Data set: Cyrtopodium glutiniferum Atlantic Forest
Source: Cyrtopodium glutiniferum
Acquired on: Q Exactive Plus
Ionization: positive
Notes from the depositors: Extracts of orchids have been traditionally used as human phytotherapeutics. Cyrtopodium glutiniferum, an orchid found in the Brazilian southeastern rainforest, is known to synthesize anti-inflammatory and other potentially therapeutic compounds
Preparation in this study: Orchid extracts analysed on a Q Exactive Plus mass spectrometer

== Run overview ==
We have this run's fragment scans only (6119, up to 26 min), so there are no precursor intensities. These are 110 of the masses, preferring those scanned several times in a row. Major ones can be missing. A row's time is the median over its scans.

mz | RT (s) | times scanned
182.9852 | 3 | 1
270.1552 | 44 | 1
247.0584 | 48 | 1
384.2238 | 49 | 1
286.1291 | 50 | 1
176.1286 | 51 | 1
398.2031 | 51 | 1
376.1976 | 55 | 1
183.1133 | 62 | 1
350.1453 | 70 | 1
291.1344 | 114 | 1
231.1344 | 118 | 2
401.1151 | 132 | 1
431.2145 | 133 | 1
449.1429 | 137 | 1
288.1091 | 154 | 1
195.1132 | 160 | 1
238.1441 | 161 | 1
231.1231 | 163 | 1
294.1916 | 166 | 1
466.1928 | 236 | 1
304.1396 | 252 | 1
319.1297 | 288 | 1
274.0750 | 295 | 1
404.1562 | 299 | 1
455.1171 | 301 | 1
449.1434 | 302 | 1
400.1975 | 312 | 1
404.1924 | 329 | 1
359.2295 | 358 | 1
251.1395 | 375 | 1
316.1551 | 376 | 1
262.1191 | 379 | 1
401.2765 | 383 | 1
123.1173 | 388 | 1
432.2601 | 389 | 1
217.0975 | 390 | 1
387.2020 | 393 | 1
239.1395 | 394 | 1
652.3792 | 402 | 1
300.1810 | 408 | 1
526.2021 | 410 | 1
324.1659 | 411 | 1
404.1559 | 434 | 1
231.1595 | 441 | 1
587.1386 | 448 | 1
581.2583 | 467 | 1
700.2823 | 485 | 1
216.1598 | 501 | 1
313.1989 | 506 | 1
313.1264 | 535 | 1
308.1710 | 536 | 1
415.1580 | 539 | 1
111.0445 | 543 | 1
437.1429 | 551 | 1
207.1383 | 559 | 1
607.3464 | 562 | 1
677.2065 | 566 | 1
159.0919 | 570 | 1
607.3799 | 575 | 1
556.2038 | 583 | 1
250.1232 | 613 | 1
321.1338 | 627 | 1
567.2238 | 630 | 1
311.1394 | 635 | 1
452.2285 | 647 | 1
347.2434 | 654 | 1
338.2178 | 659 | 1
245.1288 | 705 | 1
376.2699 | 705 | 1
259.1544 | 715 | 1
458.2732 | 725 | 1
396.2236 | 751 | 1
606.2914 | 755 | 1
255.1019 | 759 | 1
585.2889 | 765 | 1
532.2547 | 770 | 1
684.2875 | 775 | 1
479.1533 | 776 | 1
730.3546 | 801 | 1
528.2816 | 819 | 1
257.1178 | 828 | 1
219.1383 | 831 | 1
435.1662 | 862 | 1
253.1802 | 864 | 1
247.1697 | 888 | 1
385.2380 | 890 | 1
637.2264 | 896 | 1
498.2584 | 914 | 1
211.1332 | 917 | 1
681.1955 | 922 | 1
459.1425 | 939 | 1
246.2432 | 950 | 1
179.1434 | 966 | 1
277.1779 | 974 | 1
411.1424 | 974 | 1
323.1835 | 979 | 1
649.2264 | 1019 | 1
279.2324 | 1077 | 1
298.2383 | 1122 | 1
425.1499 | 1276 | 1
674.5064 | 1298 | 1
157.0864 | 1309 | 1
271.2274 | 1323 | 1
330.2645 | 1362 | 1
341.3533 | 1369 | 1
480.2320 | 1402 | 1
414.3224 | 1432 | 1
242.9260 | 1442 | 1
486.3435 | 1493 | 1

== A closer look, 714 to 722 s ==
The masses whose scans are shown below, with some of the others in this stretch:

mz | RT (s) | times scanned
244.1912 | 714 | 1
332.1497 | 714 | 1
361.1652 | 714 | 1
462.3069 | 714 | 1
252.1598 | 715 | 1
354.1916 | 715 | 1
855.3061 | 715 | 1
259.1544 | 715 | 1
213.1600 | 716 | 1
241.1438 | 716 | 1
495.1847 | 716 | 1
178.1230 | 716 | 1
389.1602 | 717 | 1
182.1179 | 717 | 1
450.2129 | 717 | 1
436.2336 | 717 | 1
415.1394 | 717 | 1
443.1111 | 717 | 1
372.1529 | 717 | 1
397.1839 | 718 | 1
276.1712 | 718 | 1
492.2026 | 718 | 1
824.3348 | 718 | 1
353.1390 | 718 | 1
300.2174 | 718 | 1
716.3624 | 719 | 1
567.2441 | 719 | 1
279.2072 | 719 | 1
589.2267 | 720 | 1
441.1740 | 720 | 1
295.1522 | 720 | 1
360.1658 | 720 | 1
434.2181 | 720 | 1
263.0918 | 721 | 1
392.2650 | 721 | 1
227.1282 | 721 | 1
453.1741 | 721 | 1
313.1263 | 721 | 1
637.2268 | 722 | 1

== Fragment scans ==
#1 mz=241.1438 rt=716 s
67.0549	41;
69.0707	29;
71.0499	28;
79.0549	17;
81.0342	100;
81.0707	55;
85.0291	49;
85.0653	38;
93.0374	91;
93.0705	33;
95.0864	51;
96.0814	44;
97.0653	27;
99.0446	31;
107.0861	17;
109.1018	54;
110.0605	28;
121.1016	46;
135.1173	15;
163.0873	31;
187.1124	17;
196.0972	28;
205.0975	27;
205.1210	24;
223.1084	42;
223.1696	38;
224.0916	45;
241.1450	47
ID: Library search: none. No confident formula. Mass differences fit 3 H2O to 187.1124, C5H8O4 to 109.1018, C6H10O4 to 95.0864. Fragments with one fitting formula: 135.1173 C10H15+, 121.1016 C9H13+, 109.1018 C8H13+, 107.0861 C8H11+, 99.0446 C5H7O2+, 97.0653 C6H9O+, 96.0814 C6H10N+, 95.0864 C7H11+, 93.0705 C7H9+, 85.0653 C5H9O+, 85.0291 C4H5O2+, 81.0707 C6H9+, 81.0342 C5H5O+, 79.0549 C6H7+, 71.0499 C4H7O+, 69.0707 C5H9+, 67.0549 C5H7+.

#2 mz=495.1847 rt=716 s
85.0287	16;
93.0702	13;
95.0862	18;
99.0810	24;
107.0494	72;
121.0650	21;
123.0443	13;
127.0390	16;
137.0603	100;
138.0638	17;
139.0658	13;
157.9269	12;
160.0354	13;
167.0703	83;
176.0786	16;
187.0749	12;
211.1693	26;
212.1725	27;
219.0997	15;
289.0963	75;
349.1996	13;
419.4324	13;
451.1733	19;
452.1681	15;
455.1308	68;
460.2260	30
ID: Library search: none. No confident formula. Fragments with one fitting formula: 123.0443 C7H7O2+, 121.0650 C8H9O+, 107.0494 C7H7O+, 99.0810 C6H11O+, 95.0862 C7H11+, 93.0702 C7H9+, 85.0287 C4H5O2+.

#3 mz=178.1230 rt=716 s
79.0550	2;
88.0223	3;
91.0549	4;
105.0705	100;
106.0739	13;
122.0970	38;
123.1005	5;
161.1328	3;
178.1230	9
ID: C11H16NO+; most likely C11H15NO as [M+H]+. No structure assigned. Class: Benzene and substituted derivatives.
Annotated peaks: 91.0549: C7H7+ (loss of C4H9NO); 105.0705: C8H9+ (loss of C3H7NO); 122.0970: C8H12N+ (loss of C3H4O); 178.1230: precursor
Possible structures for C11H15NO [M+H]+ (probability): N-Phenethylpropionamide, CCC(=O)NCCc1ccccc1: 0.38; not listed: 0.62

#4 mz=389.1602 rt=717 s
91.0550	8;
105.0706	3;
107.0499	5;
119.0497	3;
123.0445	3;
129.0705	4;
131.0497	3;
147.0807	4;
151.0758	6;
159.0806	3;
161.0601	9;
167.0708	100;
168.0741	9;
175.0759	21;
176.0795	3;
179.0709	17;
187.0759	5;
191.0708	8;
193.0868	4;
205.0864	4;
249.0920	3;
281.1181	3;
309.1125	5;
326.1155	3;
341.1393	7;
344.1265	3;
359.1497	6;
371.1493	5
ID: C21H25O7+; most likely C21H24O7 as [M+H]+. No structure assigned.
Annotated peaks: 91.0550: C7H7+; 107.0499: C7H7O+; 151.0758: C9H11O2+; 161.0601: C10H9O2+; 167.0708: C9H11O3+; 175.0759: C11H11O2+; 179.0709: C10H11O3+; 187.0759: C12H11O2+; 191.0708: C11H11O3+; 193.0868: C11H13O3+; 341.1393: C20H21O5+ (loss of CH4O2)
Possible structures for C21H24O7 [M+H]+ (probability): Simulanol, COc1cc(C2Oc3c(OC)cc(C=CCO)cc3C2CO)cc(OC)c1O: 0.18; Medioresil, COc1cc(C2OCC3C(c4cc(OC)c(O)c(OC)c4)OCC23)ccc1O: 0.05; not listed: 0.77

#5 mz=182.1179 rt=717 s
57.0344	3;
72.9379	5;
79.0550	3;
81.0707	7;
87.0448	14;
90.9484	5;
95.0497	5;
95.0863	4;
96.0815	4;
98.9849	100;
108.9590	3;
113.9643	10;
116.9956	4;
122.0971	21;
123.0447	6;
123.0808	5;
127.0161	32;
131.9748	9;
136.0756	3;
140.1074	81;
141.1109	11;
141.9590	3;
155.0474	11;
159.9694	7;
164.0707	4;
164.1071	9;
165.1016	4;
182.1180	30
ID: Best ion formula, uncertain: C10H16NO2+. Some main peaks are unassigned, so the spectrum may be mixed.

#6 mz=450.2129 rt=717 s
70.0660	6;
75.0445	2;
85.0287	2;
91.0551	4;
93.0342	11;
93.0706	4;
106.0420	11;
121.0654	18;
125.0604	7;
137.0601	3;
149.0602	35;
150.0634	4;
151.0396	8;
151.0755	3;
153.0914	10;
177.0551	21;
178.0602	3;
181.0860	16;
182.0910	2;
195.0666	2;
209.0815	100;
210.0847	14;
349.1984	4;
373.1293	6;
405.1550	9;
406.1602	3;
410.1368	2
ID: C23H32NO8+; most likely C23H28O8 as [M+NH4]+. No structure assigned.
Annotated peaks: 91.0551: C7H7+; 93.0342: C6H5O+; 106.0420: C7H6O+•; 121.0654: C8H9O+; 125.0604: C7H9O2+; 149.0602: C9H9O2+; 151.0396: C8H7O3+; 153.0914: C9H13O2+; 177.0551: C10H9O3+; 181.0860: C10H13O3+; 209.0815: C11H13O4+; 373.1293: C20H21O7+

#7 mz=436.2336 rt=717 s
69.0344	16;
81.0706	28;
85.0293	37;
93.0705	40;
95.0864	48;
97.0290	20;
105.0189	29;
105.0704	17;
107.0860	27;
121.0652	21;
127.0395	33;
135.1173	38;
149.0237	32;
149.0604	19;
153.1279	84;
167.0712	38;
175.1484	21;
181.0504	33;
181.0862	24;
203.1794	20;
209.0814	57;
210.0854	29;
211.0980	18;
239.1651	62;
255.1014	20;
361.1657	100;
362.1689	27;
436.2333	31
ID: Best ion formula, uncertain: C23H34NO7+.
Annotated peaks: 69.0344: C4H5O+; 81.0706: C6H9+; 85.0293: C4H5O2+; 93.0705: C7H9+; 95.0864: C7H11+; 97.0290: C5H5O2+; 105.0189: C3H5O4+; 105.0704: C8H9+; 107.0860: C8H11+; 121.0652: C8H9O+; 127.0395: C6H7O3+; 135.1173: C10H15+; 149.0237: C8H5O3+; 149.0604: C9H9O2+; 153.1279: C10H17O+; 167.0712: C9H11O3+; 175.1484: C13H19+; 181.0504: C9H9O4+; 181.0862: C10H13O3+; 209.0814: C11H13O4+; 211.0980: C11H15O4+; 239.1651: C14H23O3+; 361.1657: C20H25O6+ (loss of C3H9NO); 436.2333: precursor

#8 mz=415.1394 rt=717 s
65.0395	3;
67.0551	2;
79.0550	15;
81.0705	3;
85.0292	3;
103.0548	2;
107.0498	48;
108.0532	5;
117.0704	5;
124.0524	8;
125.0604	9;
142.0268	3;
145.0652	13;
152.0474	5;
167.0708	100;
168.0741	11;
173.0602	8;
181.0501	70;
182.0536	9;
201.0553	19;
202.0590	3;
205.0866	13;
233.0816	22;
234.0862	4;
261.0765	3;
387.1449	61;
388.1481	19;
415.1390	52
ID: The ion is C22H23O8+.
Annotated peaks: 79.0550: C6H7+; 107.0498: C7H7O+; 117.0704: C9H9+; 125.0604: C7H9O2+; 145.0652: C10H9O+; 167.0708: C9H11O3+; 173.0602: C11H9O2+; 181.0501: C9H9O4+; 201.0553: C12H9O3+; 205.0866: C12H13O3+; 233.0816: C13H13O4+; 387.1449: C21H23O7+ (loss of CO); 415.1390: precursor

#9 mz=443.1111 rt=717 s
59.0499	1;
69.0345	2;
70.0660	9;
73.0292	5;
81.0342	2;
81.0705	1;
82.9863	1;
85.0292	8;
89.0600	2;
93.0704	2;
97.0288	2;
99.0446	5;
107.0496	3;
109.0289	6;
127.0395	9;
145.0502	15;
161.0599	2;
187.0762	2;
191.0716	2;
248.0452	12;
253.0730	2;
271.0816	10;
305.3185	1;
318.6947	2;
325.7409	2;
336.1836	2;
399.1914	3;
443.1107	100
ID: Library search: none. No confident formula. Fragments with one fitting formula: 145.0502 C6H9O4+, 127.0395 C6H7O3+, 109.0289 C6H5O2+, 107.0496 C7H7O+, 99.0446 C5H7O2+, 97.0288 C5H5O2+, 93.0704 C7H9+, 89.0600 C4H9O2+, 85.0292 C4H5O2+, 81.0705 C6H9+, 81.0342 C5H5O+, 73.0292 C3H5O2+, 70.0660 C4H8N+, 59.0499 C3H7O+. Often a marker: 70.0660 (proline immonium); isomers are possible.

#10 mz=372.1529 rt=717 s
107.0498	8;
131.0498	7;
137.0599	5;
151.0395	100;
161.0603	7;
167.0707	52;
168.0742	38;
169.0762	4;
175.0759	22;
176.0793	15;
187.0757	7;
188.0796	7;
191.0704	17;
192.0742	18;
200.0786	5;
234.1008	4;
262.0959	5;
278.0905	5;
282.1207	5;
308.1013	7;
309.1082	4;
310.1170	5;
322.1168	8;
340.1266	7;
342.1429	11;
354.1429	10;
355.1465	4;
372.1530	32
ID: Likely calcium adduct ion: CaC10H28N4O8+.

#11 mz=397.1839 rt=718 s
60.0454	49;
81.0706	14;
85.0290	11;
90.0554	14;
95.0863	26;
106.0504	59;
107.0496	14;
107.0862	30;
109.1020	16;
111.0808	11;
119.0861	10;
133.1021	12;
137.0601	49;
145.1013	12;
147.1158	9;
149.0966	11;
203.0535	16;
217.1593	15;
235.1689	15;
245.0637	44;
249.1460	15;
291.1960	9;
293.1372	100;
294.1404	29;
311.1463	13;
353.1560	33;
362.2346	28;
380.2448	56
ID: C18H30NaO8+; most likely C18H30O8 as [M+Na]+. No structure assigned.
Annotated peaks: 81.0706: C6H9+; 85.0290: C4H5O2+; 95.0863: C7H11+; 107.0496: C7H7O+; 107.0862: C8H11+; 109.1020: C8H13+; 111.0808: C7H11O+; 119.0861: C9H11+; 133.1021: C10H13+; 137.0601: C8H9O2+; 145.1013: C11H13+; 149.0966: C10H13O+; 203.0535: C6H12NaO6+; 217.1593: C15H21O+; 235.1689: C13H24NaO2+; 245.0637: C8H14NaO7+; 293.1372: C14H22NaO5+

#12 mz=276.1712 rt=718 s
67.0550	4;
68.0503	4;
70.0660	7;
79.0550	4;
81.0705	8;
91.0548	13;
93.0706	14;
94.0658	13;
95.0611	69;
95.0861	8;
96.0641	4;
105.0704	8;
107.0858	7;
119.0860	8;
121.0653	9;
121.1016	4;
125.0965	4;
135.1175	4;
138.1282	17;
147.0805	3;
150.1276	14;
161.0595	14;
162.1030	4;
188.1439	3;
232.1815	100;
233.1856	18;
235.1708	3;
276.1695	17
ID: The ion is C15H22N3O2+.
Annotated peaks: 68.0503: C4H6N+; 70.0660: C4H8N+; 79.0550: C6H7+; 81.0705: C6H9+; 91.0548: C7H7+; 93.0706: C7H9+; 94.0658: C6H8N+; 95.0611: C5H7N2+; 95.0861: C7H11+; 105.0704: C8H9+; 107.0858: C8H11+; 119.0860: C9H11+; 121.0653: C8H9O+; 125.0965: C8H13O+; 135.1175: C10H15+; 138.1282: C9H16N+; 150.1276: C10H16N+; 161.0595: C8H7N3O+•; 162.1030: C9H12N3+; 232.1815: C14H22N3+ (loss of CO2); 276.1695: precursor
Possible structures for C15H21N3O2 [M+H]+ (probability): CCCCCc1cccn1C(Cc1cnc[nH]1)C(=O)O (in silico): 0.12; not listed: 0.88

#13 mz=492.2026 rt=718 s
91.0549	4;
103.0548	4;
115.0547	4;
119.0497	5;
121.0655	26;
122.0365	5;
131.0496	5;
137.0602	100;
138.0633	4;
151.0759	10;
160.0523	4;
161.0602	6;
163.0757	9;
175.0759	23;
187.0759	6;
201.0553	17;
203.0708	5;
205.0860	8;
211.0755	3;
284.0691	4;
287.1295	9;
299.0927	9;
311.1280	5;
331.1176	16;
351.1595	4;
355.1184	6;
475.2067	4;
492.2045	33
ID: Best ion formula, uncertain: C28H30NO7+.
Annotated peaks: 119.0497: C8H7O+; 121.0655: C8H9O+; 131.0496: C9H7O+; 137.0602: C8H9O2+; 151.0759: C9H11O2+; 161.0602: C10H9O2+; 163.0757: C10H11O2+; 175.0759: C11H11O2+; 187.0759: C12H11O2+; 201.0553: C12H9O3+; 203.0708: C12H11O3+; 287.1295: C17H19O4+; 299.0927: C17H15O5+; 492.2045: precursor

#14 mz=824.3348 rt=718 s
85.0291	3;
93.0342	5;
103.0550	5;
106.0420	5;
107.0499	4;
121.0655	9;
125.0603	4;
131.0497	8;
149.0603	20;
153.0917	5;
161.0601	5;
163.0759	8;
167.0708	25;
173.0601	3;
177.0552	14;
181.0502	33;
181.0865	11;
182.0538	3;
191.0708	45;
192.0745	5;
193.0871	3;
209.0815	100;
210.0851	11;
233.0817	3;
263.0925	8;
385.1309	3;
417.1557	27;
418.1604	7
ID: C39H54NO18+; most likely C39H50O18 as [M+NH4]+. No structure assigned. Class: Lignan glycosides.
Annotated peaks: 93.0342: C6H5O+; 103.0550: C8H7+; 121.0655: C8H9O+; 125.0603: C7H9O2+; 131.0497: C9H7O+; 149.0603: C9H9O2+; 153.0917: C9H13O2+; 161.0601: C10H9O2+; 163.0759: C10H11O2+; 167.0708: C9H11O3+; 177.0552: C10H9O3+; 181.0502: C9H9O4+; 181.0865: C10H13O3+; 191.0708: C11H11O3+; 209.0815: C11H13O4+; 263.0925: C14H15O5+; 417.1557: C22H25O8+
Possible structures for C39H50O18 [M+NH4]+ (probability): COc1cc(C2OCC3C(c4cc(OC)c(OC(CO)C(O)c5cc(OC)c(OC6OC(CO)C(O)C(O)C6O)c(OC)c5)c(OC)c4)OCC23)cc(OC)c1O: 0.09; COc1cc(C(O)C(CO)Oc2c(OC)cc(C3OCC4C(c5cc(OC)c(OC6OC(CO)C(O)C(O)C6O)c(OC)c5)OCC34)cc2OC)cc(OC)c1O: 0.07; not listed: 0.84

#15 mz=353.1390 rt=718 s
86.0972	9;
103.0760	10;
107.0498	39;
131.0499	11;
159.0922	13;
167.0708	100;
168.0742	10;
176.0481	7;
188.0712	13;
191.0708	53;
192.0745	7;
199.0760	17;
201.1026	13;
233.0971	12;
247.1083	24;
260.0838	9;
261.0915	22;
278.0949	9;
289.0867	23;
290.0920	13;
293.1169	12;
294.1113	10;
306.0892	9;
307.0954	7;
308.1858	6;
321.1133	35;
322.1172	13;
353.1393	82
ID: Best ion formula, uncertain: C21H21O5+.
Annotated peaks: 103.0760: C5H11O2+; 107.0498: C7H7O+; 131.0499: C9H7O+; 167.0708: C9H11O3+; 191.0708: C11H11O3+; 199.0760: C13H11O2+; 233.0971: C17H13O+; 289.0867: C19H13O3+; 321.1133: C20H17O4+ (loss of CH4O); 353.1393: precursor

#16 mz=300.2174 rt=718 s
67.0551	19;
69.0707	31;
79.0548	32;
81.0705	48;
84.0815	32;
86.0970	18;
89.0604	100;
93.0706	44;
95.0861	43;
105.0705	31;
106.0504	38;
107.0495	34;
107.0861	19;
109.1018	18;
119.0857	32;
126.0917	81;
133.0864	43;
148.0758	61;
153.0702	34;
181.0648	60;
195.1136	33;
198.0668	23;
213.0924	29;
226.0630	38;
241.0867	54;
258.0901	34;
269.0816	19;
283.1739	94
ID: Best ion formula, uncertain: C16H30NO4+.
Annotated peaks: 67.0551: C5H7+; 69.0707: C5H9+; 79.0548: C6H7+; 81.0705: C6H9+; 93.0706: C7H9+; 95.0861: C7H11+; 105.0705: C8H9+; 107.0495: C7H7O+; 107.0861: C8H11+; 109.1018: C8H13+; 119.0857: C9H11+; 153.0702: C12H9+

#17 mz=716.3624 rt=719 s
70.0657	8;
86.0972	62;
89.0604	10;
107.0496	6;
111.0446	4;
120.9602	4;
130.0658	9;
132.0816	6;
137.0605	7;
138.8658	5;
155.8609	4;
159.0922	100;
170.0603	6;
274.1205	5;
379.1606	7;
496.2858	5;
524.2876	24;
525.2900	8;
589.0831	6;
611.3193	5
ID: Best ion formula, uncertain: C34H50N7O10+.
Annotated peaks: 70.0657: C4H8N+; 86.0972: C5H12N+; 107.0496: C7H7O+; 130.0658: C9H8N+; 132.0816: C9H10N+; 137.0605: C8H9O2+; 159.0922: C10H11N2+; 170.0603: C11H8NO+; 274.1205: C14H16N3O3+; 524.2876: C27H42NO9+

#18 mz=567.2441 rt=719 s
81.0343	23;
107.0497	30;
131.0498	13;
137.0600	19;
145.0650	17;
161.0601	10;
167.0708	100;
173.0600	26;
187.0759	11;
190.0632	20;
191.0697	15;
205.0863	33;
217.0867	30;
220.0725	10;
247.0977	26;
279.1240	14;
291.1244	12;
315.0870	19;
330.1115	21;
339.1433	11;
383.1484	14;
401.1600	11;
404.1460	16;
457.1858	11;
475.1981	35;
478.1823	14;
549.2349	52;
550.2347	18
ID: C28H39O12+; most likely C28H38O12 as [M+H]+. No structure assigned. Class: Furanoid lignans.
Annotated peaks: 81.0343: C5H5O+; 107.0497: C7H7O+; 131.0498: C9H7O+; 137.0600: C8H9O2+; 145.0650: C10H9O+; 161.0601: C10H9O2+; 167.0708: C9H11O3+; 173.0600: C11H9O2+; 187.0759: C12H11O2+; 190.0632: C11H10O3+•; 205.0863: C12H13O3+; 217.0867: C13H13O3+; 247.0977: C14H15O4+; 279.1240: C15H19O5+; 291.1244: C16H19O5+; 330.1115: C18H18O6+•; 475.1981: C25H31O9+ (loss of C3H8O3); 549.2349: C28H37O11+ (loss of H2O)
Possible structures for C28H38O12 [M+H]+ (probability): COc1cc(C2OCC3C(c4cc(OC)c(OC(CO)CO)c(OC)c4)OCC23)cc(OC)c1OC(CO)CO (in silico): 0.12; not listed: 0.88

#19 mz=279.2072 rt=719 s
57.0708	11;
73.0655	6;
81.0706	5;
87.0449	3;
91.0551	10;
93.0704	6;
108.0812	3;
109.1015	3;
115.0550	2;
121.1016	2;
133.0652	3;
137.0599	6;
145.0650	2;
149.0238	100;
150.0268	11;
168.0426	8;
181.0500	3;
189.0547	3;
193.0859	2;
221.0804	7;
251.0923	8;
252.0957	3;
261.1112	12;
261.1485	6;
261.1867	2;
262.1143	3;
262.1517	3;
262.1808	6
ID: Best ion formula, uncertain: C16H27N2O2+. Some main peaks are unassigned, so the spectrum may be mixed.

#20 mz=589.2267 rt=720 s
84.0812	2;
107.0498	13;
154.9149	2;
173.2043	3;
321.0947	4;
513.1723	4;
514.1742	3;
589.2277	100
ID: Elutes with scan 18, and the two masses fit one molecule, C28H38O12, as [M+H]+ there and [M+Na]+ here. From this scan alone: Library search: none. No confident formula. Fragments with one fitting formula: 107.0498 C7H7O+, 84.0812 C5H10N+. Often a marker: 84.0812 (lysine or pipecolate immonium); isomers are possible.

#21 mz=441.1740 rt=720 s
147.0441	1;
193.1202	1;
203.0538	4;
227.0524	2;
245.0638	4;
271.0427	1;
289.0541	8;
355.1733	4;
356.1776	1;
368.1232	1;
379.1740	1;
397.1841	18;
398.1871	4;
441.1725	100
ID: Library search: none. No confident formula.

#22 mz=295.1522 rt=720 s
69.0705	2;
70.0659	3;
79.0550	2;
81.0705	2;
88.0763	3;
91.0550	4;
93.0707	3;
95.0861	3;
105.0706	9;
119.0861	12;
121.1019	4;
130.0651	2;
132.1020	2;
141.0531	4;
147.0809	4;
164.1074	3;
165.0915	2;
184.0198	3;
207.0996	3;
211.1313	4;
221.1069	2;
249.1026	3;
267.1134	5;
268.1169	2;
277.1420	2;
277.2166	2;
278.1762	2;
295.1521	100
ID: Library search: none. No confident formula. Mass differences fit H2O to 277.1420. Fragments with one fitting formula: 121.1019 C9H13+, 119.0861 C9H11+, 105.0706 C8H9+, 95.0861 C7H11+, 93.0707 C7H9+, 91.0550 C7H7+, 88.0763 C4H10NO+, 81.0705 C6H9+, 79.0550 C6H7+, 70.0659 C4H8N+, 69.0705 C5H9+. Often a marker: 91.0550 (benzyl or tropylium), 70.0659 (proline immonium); isomers are possible.

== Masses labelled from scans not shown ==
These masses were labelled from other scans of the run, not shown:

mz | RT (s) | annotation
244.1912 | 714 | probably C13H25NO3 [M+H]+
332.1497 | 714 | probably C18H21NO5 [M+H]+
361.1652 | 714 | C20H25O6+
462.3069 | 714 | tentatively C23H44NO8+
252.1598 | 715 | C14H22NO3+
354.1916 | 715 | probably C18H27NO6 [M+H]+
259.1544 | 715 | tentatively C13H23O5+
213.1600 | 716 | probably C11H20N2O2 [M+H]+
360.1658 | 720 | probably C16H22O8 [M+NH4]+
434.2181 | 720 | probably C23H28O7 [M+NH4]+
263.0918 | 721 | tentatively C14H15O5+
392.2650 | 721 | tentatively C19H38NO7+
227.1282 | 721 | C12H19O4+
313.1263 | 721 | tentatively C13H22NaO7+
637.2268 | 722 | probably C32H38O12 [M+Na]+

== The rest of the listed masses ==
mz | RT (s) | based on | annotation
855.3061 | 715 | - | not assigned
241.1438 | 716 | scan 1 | not assigned
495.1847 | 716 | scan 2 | not assigned
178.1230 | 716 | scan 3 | probably C11H15NO [M+H]+
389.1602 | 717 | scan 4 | probably C21H24O7 [M+H]+
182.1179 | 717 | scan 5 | tentatively C10H16NO2+ (the spectrum may be mixed)
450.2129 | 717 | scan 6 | probably C23H28O8 [M+NH4]+
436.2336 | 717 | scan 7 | tentatively C23H34NO7+
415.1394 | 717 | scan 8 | C22H23O8+
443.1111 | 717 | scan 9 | not assigned
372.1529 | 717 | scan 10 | probably a calcium adduct ion
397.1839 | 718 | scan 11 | probably C18H30O8 [M+Na]+
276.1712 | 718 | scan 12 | C15H22N3O2+
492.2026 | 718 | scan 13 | tentatively C28H30NO7+
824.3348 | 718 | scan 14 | probably C39H50O18 [M+NH4]+
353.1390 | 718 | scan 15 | tentatively C21H21O5+
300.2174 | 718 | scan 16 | tentatively C16H30NO4+
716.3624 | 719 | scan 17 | tentatively C34H50N7O10+
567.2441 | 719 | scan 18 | probably C28H38O12 [M+H]+
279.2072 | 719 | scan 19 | tentatively C16H27N2O2+ (the spectrum may be mixed)
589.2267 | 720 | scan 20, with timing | probably [M+Na]+ of the molecule that gives 567.2441 (C28H38O12)
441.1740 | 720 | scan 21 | not assigned
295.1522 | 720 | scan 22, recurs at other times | not assigned (perhaps background, or a peak's tail)
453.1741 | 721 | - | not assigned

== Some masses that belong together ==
- At 719 s, 2 masses probably come from one molecule, C28H38O12: 567.2441 [M+H]+ and 589.2267 [M+Na]+.